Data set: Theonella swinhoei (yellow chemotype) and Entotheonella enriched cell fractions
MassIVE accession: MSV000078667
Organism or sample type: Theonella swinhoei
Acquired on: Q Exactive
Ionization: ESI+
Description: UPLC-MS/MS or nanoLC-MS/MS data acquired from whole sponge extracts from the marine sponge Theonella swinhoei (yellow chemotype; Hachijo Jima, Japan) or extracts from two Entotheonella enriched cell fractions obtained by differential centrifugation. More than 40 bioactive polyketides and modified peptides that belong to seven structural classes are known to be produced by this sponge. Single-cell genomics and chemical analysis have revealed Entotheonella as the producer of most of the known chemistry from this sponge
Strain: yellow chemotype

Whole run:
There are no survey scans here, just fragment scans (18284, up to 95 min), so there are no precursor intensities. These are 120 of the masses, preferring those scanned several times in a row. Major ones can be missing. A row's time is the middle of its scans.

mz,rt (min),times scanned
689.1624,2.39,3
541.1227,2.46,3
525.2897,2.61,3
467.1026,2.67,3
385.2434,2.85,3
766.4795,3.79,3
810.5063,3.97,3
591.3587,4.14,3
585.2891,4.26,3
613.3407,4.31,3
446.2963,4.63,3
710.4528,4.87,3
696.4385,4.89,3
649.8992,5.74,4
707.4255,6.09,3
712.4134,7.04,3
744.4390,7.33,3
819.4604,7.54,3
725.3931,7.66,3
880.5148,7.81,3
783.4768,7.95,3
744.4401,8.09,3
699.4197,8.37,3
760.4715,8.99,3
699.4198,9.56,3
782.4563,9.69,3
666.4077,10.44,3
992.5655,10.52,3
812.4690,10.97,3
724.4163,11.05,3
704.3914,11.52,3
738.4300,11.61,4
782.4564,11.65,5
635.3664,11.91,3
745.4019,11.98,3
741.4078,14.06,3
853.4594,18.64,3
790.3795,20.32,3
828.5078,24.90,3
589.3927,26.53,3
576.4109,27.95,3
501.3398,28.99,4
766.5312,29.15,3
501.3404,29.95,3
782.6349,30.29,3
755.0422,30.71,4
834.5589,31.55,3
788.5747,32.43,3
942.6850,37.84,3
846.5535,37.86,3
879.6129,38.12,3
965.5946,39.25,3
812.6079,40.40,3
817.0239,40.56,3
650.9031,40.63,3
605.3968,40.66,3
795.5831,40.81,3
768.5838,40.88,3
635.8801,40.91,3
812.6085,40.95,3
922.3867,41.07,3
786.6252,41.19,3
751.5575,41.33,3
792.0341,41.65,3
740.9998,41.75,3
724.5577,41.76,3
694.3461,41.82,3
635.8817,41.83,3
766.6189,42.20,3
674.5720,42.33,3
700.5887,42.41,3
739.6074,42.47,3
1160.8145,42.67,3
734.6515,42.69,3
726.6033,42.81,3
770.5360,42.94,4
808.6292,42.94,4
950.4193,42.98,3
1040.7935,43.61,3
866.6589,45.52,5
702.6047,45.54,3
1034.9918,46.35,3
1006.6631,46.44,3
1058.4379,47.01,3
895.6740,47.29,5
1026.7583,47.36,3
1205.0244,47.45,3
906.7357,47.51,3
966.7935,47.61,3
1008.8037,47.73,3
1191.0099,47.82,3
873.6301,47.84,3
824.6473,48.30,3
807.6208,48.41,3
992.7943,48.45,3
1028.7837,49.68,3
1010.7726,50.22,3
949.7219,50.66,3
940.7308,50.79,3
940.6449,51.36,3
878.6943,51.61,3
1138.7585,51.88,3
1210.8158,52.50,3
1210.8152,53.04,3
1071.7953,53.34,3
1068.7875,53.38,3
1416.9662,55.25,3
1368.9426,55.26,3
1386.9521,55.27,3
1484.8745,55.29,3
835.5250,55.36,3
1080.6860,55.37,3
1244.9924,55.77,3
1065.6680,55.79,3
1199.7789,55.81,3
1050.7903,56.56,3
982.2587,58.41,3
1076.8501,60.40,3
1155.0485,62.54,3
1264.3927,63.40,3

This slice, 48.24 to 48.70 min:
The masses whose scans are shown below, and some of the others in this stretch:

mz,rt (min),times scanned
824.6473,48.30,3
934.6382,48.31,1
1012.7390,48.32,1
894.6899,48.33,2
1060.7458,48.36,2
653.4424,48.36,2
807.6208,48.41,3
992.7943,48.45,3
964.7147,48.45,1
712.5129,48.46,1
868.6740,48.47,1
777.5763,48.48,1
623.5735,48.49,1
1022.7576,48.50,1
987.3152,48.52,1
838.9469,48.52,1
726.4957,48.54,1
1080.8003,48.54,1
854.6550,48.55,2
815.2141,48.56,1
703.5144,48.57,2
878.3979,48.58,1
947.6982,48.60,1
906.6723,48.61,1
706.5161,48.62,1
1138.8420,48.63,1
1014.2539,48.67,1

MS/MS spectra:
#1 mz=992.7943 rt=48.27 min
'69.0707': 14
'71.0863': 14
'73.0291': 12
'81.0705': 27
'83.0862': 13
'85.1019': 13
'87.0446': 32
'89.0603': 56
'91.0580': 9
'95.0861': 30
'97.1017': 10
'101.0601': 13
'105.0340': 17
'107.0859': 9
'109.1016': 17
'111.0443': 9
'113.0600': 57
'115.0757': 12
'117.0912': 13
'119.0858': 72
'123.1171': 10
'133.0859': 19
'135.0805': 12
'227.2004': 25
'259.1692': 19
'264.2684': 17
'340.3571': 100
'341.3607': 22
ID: By mass alone: 97.1017 C7H13+, 89.0603 C4H9O2+, 87.0446 C4H7O2+, 85.1019 C6H13+, 83.0862 C6H11+, 81.0705 C6H9+, 73.0291 C3H5O2+, 71.0863 C5H11+, 69.0707 C5H9+. Commonly read as 89.0603 (polyethylene glycol unit), though other structures fit. No confident formula. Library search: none.

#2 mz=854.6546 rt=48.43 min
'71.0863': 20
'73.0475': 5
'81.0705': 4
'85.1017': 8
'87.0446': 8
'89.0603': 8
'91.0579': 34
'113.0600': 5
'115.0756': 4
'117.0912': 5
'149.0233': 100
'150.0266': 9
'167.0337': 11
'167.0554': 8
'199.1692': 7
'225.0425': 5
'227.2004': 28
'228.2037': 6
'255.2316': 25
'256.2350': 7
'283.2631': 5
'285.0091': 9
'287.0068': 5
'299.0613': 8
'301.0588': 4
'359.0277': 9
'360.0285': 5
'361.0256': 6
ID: Ion formula probably C52H88NO8+. This ion alone may not settle the call. (p = 0.66).
Peak assignments: 71.0863 = C5H11+ | 81.0705 = C6H9+ | 85.1017 = C6H13+ | 87.0446 = C4H7O2+ | 113.0600 = C6H9O2+ | 115.0756 = C6H11O2+ | 117.0912 = C6H13O2+ | 167.0337 = C8H7O4+ | 167.0554 = C5H11O6+ | 199.1692 = C12H23O2+ | 227.2004 = C14H27O2+ | 255.2316 = C16H31O2+ | 283.2631 = C18H35O2+

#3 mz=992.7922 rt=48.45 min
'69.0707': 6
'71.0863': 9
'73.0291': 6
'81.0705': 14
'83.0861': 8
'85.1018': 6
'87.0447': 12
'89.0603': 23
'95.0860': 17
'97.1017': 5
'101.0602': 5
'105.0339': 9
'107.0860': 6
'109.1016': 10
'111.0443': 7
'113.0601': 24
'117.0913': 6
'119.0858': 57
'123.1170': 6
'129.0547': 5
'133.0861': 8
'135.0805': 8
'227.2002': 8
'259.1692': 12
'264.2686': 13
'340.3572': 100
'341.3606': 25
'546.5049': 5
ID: By mass alone: 97.1017 C7H13+, 89.0603 C4H9O2+, 87.0447 C4H7O2+, 85.1018 C6H13+, 83.0861 C6H11+, 81.0705 C6H9+, 73.0291 C3H5O2+, 71.0863 C5H11+, 69.0707 C5H9+. Commonly read as 89.0603 (polyethylene glycol unit), though other structures fit. No confident formula. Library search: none.

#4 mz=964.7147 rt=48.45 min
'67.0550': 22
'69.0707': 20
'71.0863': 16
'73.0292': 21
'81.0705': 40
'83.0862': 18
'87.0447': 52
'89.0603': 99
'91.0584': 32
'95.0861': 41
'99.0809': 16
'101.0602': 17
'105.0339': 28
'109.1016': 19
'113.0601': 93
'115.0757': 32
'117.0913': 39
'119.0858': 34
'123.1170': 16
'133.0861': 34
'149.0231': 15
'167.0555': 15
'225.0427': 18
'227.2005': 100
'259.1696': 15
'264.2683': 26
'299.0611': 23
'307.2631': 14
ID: Ion formula probably C48H102NO17+. This spectrum alone may not be enough to confirm it. (p = 0.61).
Peak assignments: 67.0550 = C5H7+ | 69.0707 = C5H9+ | 71.0863 = C5H11+ | 73.0292 = C3H5O2+ | 81.0705 = C6H9+ | 83.0862 = C6H11+ | 87.0447 = C4H7O2+ | 89.0603 = C4H9O2+ | 95.0861 = C7H11+ | 99.0809 = C6H11O+ | 101.0602 = C5H9O2+ | 105.0339 = C7H5O+ | 109.1016 = C8H13+ | 113.0601 = C6H9O2+ | 115.0757 = C6H11O2+ | 117.0913 = C6H13O2+ | 119.0858 = C9H11+ | 123.1170 = C9H15+ | 167.0555 = C5H11O6+ | 227.2005 = C14H27O2+ | 259.1696 = C17H23O2+ | 264.2683 = C18H34N+ | 307.2631 = C20H35O2+

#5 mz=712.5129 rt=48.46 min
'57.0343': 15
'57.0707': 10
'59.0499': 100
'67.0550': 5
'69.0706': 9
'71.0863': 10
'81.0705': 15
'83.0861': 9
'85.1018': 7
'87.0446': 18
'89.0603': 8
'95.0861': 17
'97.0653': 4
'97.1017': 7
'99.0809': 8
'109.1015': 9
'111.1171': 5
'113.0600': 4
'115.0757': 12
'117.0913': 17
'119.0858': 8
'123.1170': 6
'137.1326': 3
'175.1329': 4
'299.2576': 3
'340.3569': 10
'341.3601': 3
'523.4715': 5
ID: By mass alone: 111.1171 C8H15+, 97.1017 C7H13+, 89.0603 C4H9O2+, 87.0446 C4H7O2+, 85.1018 C6H13+, 83.0861 C6H11+, 81.0705 C6H9+, 71.0863 C5H11+, 69.0706 C5H9+, 59.0499 C3H7O+, 57.0707 C4H9+, 57.0343 C3H5O+. Ranked ion formulas (unconfirmed): C43H70NO7+, score 0.13. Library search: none.

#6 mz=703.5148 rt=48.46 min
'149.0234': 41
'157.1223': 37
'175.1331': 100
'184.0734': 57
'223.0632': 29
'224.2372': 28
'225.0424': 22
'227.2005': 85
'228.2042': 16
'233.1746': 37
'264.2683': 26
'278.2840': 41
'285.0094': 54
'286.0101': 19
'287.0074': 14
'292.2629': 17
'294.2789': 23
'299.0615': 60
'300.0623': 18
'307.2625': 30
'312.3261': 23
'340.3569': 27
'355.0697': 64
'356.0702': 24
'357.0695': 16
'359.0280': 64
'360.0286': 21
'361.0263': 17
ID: Reads as siloxane background ion. (p = 0.95)

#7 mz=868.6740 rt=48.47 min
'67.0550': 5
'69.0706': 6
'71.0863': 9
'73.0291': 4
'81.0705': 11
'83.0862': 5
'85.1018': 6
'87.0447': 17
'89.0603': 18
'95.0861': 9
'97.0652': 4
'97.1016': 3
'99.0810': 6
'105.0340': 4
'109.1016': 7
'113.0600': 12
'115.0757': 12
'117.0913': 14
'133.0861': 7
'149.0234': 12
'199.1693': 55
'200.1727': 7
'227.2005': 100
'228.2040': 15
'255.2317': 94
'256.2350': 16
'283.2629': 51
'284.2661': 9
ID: By mass alone: 89.0603 C4H9O2+, 87.0447 C4H7O2+, 85.1018 C6H13+, 81.0705 C6H9+, 71.0863 C5H11+, 69.0706 C5H9+, 67.0550 C5H7+. Commonly read as 89.0603 (polyethylene glycol unit), though other structures fit. No confident formula. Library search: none.

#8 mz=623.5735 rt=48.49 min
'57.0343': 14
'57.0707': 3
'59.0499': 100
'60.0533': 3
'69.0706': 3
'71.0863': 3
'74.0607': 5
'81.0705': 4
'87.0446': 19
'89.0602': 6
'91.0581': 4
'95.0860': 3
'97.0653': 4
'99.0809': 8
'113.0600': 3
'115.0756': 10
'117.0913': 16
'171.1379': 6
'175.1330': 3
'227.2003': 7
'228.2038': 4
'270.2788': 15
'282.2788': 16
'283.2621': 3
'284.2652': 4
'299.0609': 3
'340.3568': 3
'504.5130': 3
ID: Ranked ion formulas (unconfirmed): C38H75N2O4+, score 0.75. The first would be C38H74N2O4 as [M+H]+. Assuming C38H75N2O4+: peaks explained: 282.2788 C18H36NO+, 270.2788 C17H36NO+, 227.2003 C14H27O2+, 171.1379 C10H19O2+, 117.0913 C6H13O2+, 115.0756 C6H11O2+, 99.0809 C6H11O+, 87.0446 C4H7O2+, 74.0607 C3H8NO+, 59.0499 C3H7O+, 57.0343 C3H5O+. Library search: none.

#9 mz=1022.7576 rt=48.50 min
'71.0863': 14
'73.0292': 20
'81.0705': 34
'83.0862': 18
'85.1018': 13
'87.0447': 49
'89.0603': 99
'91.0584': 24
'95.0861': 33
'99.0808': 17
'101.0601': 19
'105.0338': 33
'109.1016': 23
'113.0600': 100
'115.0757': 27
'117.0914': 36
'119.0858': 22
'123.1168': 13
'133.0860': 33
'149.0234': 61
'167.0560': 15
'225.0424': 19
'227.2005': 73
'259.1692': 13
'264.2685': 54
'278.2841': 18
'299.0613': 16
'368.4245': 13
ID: Ion formula probably C51H108NO18+. This spectrum alone may not be enough to confirm it. (p = 0.53).
Peak assignments: 71.0863 = C5H11+ | 73.0292 = C3H5O2+ | 81.0705 = C6H9+ | 83.0862 = C6H11+ | 85.1018 = C6H13+ | 87.0447 = C4H7O2+ | 89.0603 = C4H9O2+ | 95.0861 = C7H11+ | 99.0808 = C6H11O+ | 101.0601 = C5H9O2+ | 105.0338 = C7H5O+ | 109.1016 = C8H13+ | 113.0600 = C6H9O2+ | 115.0757 = C6H11O2+ | 117.0914 = C6H13O2+ | 119.0858 = C9H11+ | 123.1168 = C9H15+ | 167.0560 = C5H11O6+ | 227.2005 = C14H27O2+ | 259.1692 = C17H23O2+ | 264.2685 = C18H34N+ | 278.2841 = C19H36N+ | 368.4245 = C25H54N+

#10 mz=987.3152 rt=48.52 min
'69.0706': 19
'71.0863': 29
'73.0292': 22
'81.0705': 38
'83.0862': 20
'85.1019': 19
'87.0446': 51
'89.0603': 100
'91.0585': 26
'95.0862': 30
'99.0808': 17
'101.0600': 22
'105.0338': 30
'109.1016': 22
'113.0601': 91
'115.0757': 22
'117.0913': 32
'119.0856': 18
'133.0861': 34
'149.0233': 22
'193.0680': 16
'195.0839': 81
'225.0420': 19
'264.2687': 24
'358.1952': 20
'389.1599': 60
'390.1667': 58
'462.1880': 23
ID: By mass alone: 89.0603 C4H9O2+, 87.0446 C4H7O2+, 85.1019 C6H13+, 83.0862 C6H11+, 81.0705 C6H9+, 73.0292 C3H5O2+, 71.0863 C5H11+, 69.0706 C5H9+. Commonly read as 89.0603 (polyethylene glycol unit), though other structures fit. No confident formula. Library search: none.

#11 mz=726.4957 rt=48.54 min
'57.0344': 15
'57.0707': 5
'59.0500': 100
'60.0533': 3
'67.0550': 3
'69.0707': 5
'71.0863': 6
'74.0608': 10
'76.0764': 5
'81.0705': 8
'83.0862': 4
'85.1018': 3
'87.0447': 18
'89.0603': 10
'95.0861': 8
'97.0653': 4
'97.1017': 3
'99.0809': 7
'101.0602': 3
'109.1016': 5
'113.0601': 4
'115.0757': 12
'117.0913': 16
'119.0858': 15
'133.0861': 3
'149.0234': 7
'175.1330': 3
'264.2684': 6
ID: By mass alone: 89.0603 C4H9O2+, 87.0447 C4H7O2+, 81.0705 C6H9+, 76.0764 C3H10NO+, 74.0608 C3H8NO+, 71.0863 C5H11+, 59.0500 C3H7O+, 57.0707 C4H9+, 57.0344 C3H5O+. No confident formula. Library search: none.

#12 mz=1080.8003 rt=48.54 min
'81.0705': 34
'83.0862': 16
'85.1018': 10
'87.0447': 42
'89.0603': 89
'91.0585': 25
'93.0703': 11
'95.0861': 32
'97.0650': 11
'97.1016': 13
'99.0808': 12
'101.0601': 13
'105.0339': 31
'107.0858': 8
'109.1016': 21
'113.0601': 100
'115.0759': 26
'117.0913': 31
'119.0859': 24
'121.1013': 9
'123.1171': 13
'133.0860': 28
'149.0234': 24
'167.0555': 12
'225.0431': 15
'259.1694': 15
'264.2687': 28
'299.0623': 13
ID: By mass alone: 97.1016 C7H13+, 89.0603 C4H9O2+, 87.0447 C4H7O2+, 85.1018 C6H13+, 83.0862 C6H11+, 81.0705 C6H9+. Commonly read as 89.0603 (polyethylene glycol unit), though other structures fit. No confident formula. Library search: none.

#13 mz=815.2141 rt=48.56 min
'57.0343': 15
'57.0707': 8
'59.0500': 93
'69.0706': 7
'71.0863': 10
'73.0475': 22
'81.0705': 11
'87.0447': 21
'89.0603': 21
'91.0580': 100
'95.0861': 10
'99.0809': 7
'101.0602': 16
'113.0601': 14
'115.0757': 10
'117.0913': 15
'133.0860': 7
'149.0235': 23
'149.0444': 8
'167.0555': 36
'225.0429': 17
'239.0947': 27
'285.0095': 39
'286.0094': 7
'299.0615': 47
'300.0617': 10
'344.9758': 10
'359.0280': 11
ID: By mass alone: 89.0603 C4H9O2+, 87.0447 C4H7O2+, 81.0705 C6H9+, 71.0863 C5H11+, 69.0706 C5H9+, 59.0500 C3H7O+, 57.0707 C4H9+, 57.0343 C3H5O+. Commonly read as 89.0603 (polyethylene glycol unit), though other structures fit. No confident formula. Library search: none.

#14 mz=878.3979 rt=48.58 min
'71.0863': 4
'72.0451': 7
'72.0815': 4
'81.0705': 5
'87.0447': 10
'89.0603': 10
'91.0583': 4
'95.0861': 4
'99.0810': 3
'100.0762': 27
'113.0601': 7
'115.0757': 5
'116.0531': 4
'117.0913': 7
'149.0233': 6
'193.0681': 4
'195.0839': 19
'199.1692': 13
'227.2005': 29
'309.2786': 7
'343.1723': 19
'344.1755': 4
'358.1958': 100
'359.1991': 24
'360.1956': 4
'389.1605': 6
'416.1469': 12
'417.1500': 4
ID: By mass alone: 89.0603 C4H9O2+, 87.0447 C4H7O2+, 72.0451 C3H6NO+. No confident formula. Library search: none.

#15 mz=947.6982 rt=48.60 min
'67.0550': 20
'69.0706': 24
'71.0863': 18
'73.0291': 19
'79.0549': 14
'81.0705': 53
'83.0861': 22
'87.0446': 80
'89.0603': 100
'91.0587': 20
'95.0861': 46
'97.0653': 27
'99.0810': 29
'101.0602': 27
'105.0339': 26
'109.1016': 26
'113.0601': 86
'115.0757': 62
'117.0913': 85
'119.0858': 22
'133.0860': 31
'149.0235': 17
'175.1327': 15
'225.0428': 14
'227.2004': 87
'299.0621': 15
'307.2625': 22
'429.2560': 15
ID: By mass alone: 89.0603 C4H9O2+, 87.0446 C4H7O2+, 83.0861 C6H11+, 81.0705 C6H9+, 79.0549 C6H7+, 73.0291 C3H5O2+, 71.0863 C5H11+, 69.0706 C5H9+, 67.0550 C5H7+. Commonly read as 89.0603 (polyethylene glycol unit), though other structures fit. No confident formula. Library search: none.

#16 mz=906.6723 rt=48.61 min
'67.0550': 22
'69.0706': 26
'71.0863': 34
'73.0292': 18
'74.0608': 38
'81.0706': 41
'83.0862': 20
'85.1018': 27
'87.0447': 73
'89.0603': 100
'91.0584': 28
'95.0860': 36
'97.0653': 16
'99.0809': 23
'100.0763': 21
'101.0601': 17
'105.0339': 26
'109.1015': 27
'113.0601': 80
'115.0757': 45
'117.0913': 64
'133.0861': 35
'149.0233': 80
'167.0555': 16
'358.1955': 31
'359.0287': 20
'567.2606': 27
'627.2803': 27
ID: By mass alone: 89.0603 C4H9O2+, 87.0447 C4H7O2+, 85.1018 C6H13+, 83.0862 C6H11+, 81.0706 C6H9+, 74.0608 C3H8NO+, 73.0292 C3H5O2+, 71.0863 C5H11+, 69.0706 C5H9+, 67.0550 C5H7+. Commonly read as 89.0603 (polyethylene glycol unit), though other structures fit. No confident formula. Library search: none.

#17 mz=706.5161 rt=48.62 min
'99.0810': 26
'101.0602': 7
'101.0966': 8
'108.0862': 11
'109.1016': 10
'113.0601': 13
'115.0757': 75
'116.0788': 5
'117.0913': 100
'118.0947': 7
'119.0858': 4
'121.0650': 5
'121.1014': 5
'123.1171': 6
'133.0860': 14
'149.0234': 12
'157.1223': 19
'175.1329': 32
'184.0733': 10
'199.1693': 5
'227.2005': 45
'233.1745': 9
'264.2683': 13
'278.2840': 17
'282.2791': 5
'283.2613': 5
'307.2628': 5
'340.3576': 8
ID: Ranked ion formulas (unconfirmed): C41H73NO6P+, score 0.12. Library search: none.

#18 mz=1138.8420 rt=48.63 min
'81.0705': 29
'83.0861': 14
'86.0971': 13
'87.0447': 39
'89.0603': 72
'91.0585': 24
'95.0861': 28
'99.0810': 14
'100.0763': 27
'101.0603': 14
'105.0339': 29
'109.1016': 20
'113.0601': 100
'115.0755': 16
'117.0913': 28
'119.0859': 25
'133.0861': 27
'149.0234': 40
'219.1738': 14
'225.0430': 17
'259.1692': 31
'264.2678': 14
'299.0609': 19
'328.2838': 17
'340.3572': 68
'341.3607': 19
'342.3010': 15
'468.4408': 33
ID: Ion formula probably C57H120NO20+. This spectrum alone may not be enough to confirm it. (p = 0.62).
Peak assignments: 81.0705 = C6H9+ | 83.0861 = C6H11+ | 87.0447 = C4H7O2+ | 89.0603 = C4H9O2+ | 95.0861 = C7H11+ | 99.0810 = C6H11O+ | 101.0603 = C5H9O2+ | 105.0339 = C7H5O+ | 109.1016 = C8H13+ | 113.0601 = C6H9O2+ | 115.0755 = C6H11O2+ | 117.0913 = C6H13O2+ | 119.0859 = C9H11+ | 219.1738 = C15H23O+ | 259.1692 = C17H23O2+ | 264.2678 = C18H34N+ | 328.2838 = C19H38NO3+ | 340.3572 = C22H46NO+ | 342.3010 = C20H40NO3+ | 468.4408 = C29H58NO3+

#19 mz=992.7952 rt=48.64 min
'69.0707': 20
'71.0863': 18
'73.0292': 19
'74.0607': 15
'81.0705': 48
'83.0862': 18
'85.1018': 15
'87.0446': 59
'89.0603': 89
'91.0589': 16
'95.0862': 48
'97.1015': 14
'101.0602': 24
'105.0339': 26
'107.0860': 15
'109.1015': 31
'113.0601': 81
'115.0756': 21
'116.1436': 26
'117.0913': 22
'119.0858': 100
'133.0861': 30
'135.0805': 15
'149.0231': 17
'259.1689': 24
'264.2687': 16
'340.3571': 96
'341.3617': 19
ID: By mass alone: 116.1436 C7H18N+, 97.1015 C7H13+, 89.0603 C4H9O2+, 87.0446 C4H7O2+, 85.1018 C6H13+, 83.0862 C6H11+, 81.0705 C6H9+, 74.0607 C3H8NO+, 73.0292 C3H5O2+, 71.0863 C5H11+, 69.0707 C5H9+. Commonly read as 89.0603 (polyethylene glycol unit), though other structures fit. No confident formula. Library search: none.

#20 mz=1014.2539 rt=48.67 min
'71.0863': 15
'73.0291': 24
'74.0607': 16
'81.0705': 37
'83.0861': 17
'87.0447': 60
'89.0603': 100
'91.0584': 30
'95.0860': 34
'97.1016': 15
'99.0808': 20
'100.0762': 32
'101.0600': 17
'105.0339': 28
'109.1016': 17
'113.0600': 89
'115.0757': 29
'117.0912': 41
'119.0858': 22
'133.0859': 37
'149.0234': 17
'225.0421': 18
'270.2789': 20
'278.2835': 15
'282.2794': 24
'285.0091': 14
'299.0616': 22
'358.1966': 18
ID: By mass alone: 97.1016 C7H13+, 89.0603 C4H9O2+, 87.0447 C4H7O2+, 83.0861 C6H11+, 81.0705 C6H9+, 74.0607 C3H8NO+, 73.0291 C3H5O2+, 71.0863 C5H11+. Commonly read as 89.0603 (polyethylene glycol unit), though other structures fit. No confident formula. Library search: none.

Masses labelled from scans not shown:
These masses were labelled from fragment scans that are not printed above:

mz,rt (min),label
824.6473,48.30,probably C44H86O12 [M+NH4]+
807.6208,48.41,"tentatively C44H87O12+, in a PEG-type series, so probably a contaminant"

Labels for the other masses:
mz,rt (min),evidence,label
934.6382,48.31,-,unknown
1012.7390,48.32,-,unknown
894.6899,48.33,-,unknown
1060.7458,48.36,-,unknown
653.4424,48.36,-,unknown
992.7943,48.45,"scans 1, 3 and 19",unknown
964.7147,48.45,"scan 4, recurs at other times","tentatively C48H102NO17+ (perhaps background, or a peak's tail)"
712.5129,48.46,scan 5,unknown
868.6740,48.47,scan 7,unknown
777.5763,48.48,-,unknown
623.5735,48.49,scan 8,unknown
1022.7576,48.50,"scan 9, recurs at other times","tentatively C51H108NO18+ (perhaps background, or a peak's tail)"
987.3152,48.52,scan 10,unknown
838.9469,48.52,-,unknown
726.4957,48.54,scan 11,unknown
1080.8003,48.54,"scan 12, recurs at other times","unknown (perhaps background, or a peak's tail)"
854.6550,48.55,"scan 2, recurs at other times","tentatively C52H88NO8+ (perhaps background, or a peak's tail)"
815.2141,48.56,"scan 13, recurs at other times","unknown (perhaps background, or a peak's tail)"
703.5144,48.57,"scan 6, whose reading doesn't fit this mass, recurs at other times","unknown (perhaps background, or a peak's tail)"
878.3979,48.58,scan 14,unknown
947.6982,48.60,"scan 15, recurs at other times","unknown (perhaps background, or a peak's tail)"
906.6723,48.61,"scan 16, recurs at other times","unknown (perhaps background, or a peak's tail)"
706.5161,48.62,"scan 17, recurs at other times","unknown (perhaps background, or a peak's tail)"
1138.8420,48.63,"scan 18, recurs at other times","tentatively C57H120NO20+ (perhaps background, or a peak's tail)"
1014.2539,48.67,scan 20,unknown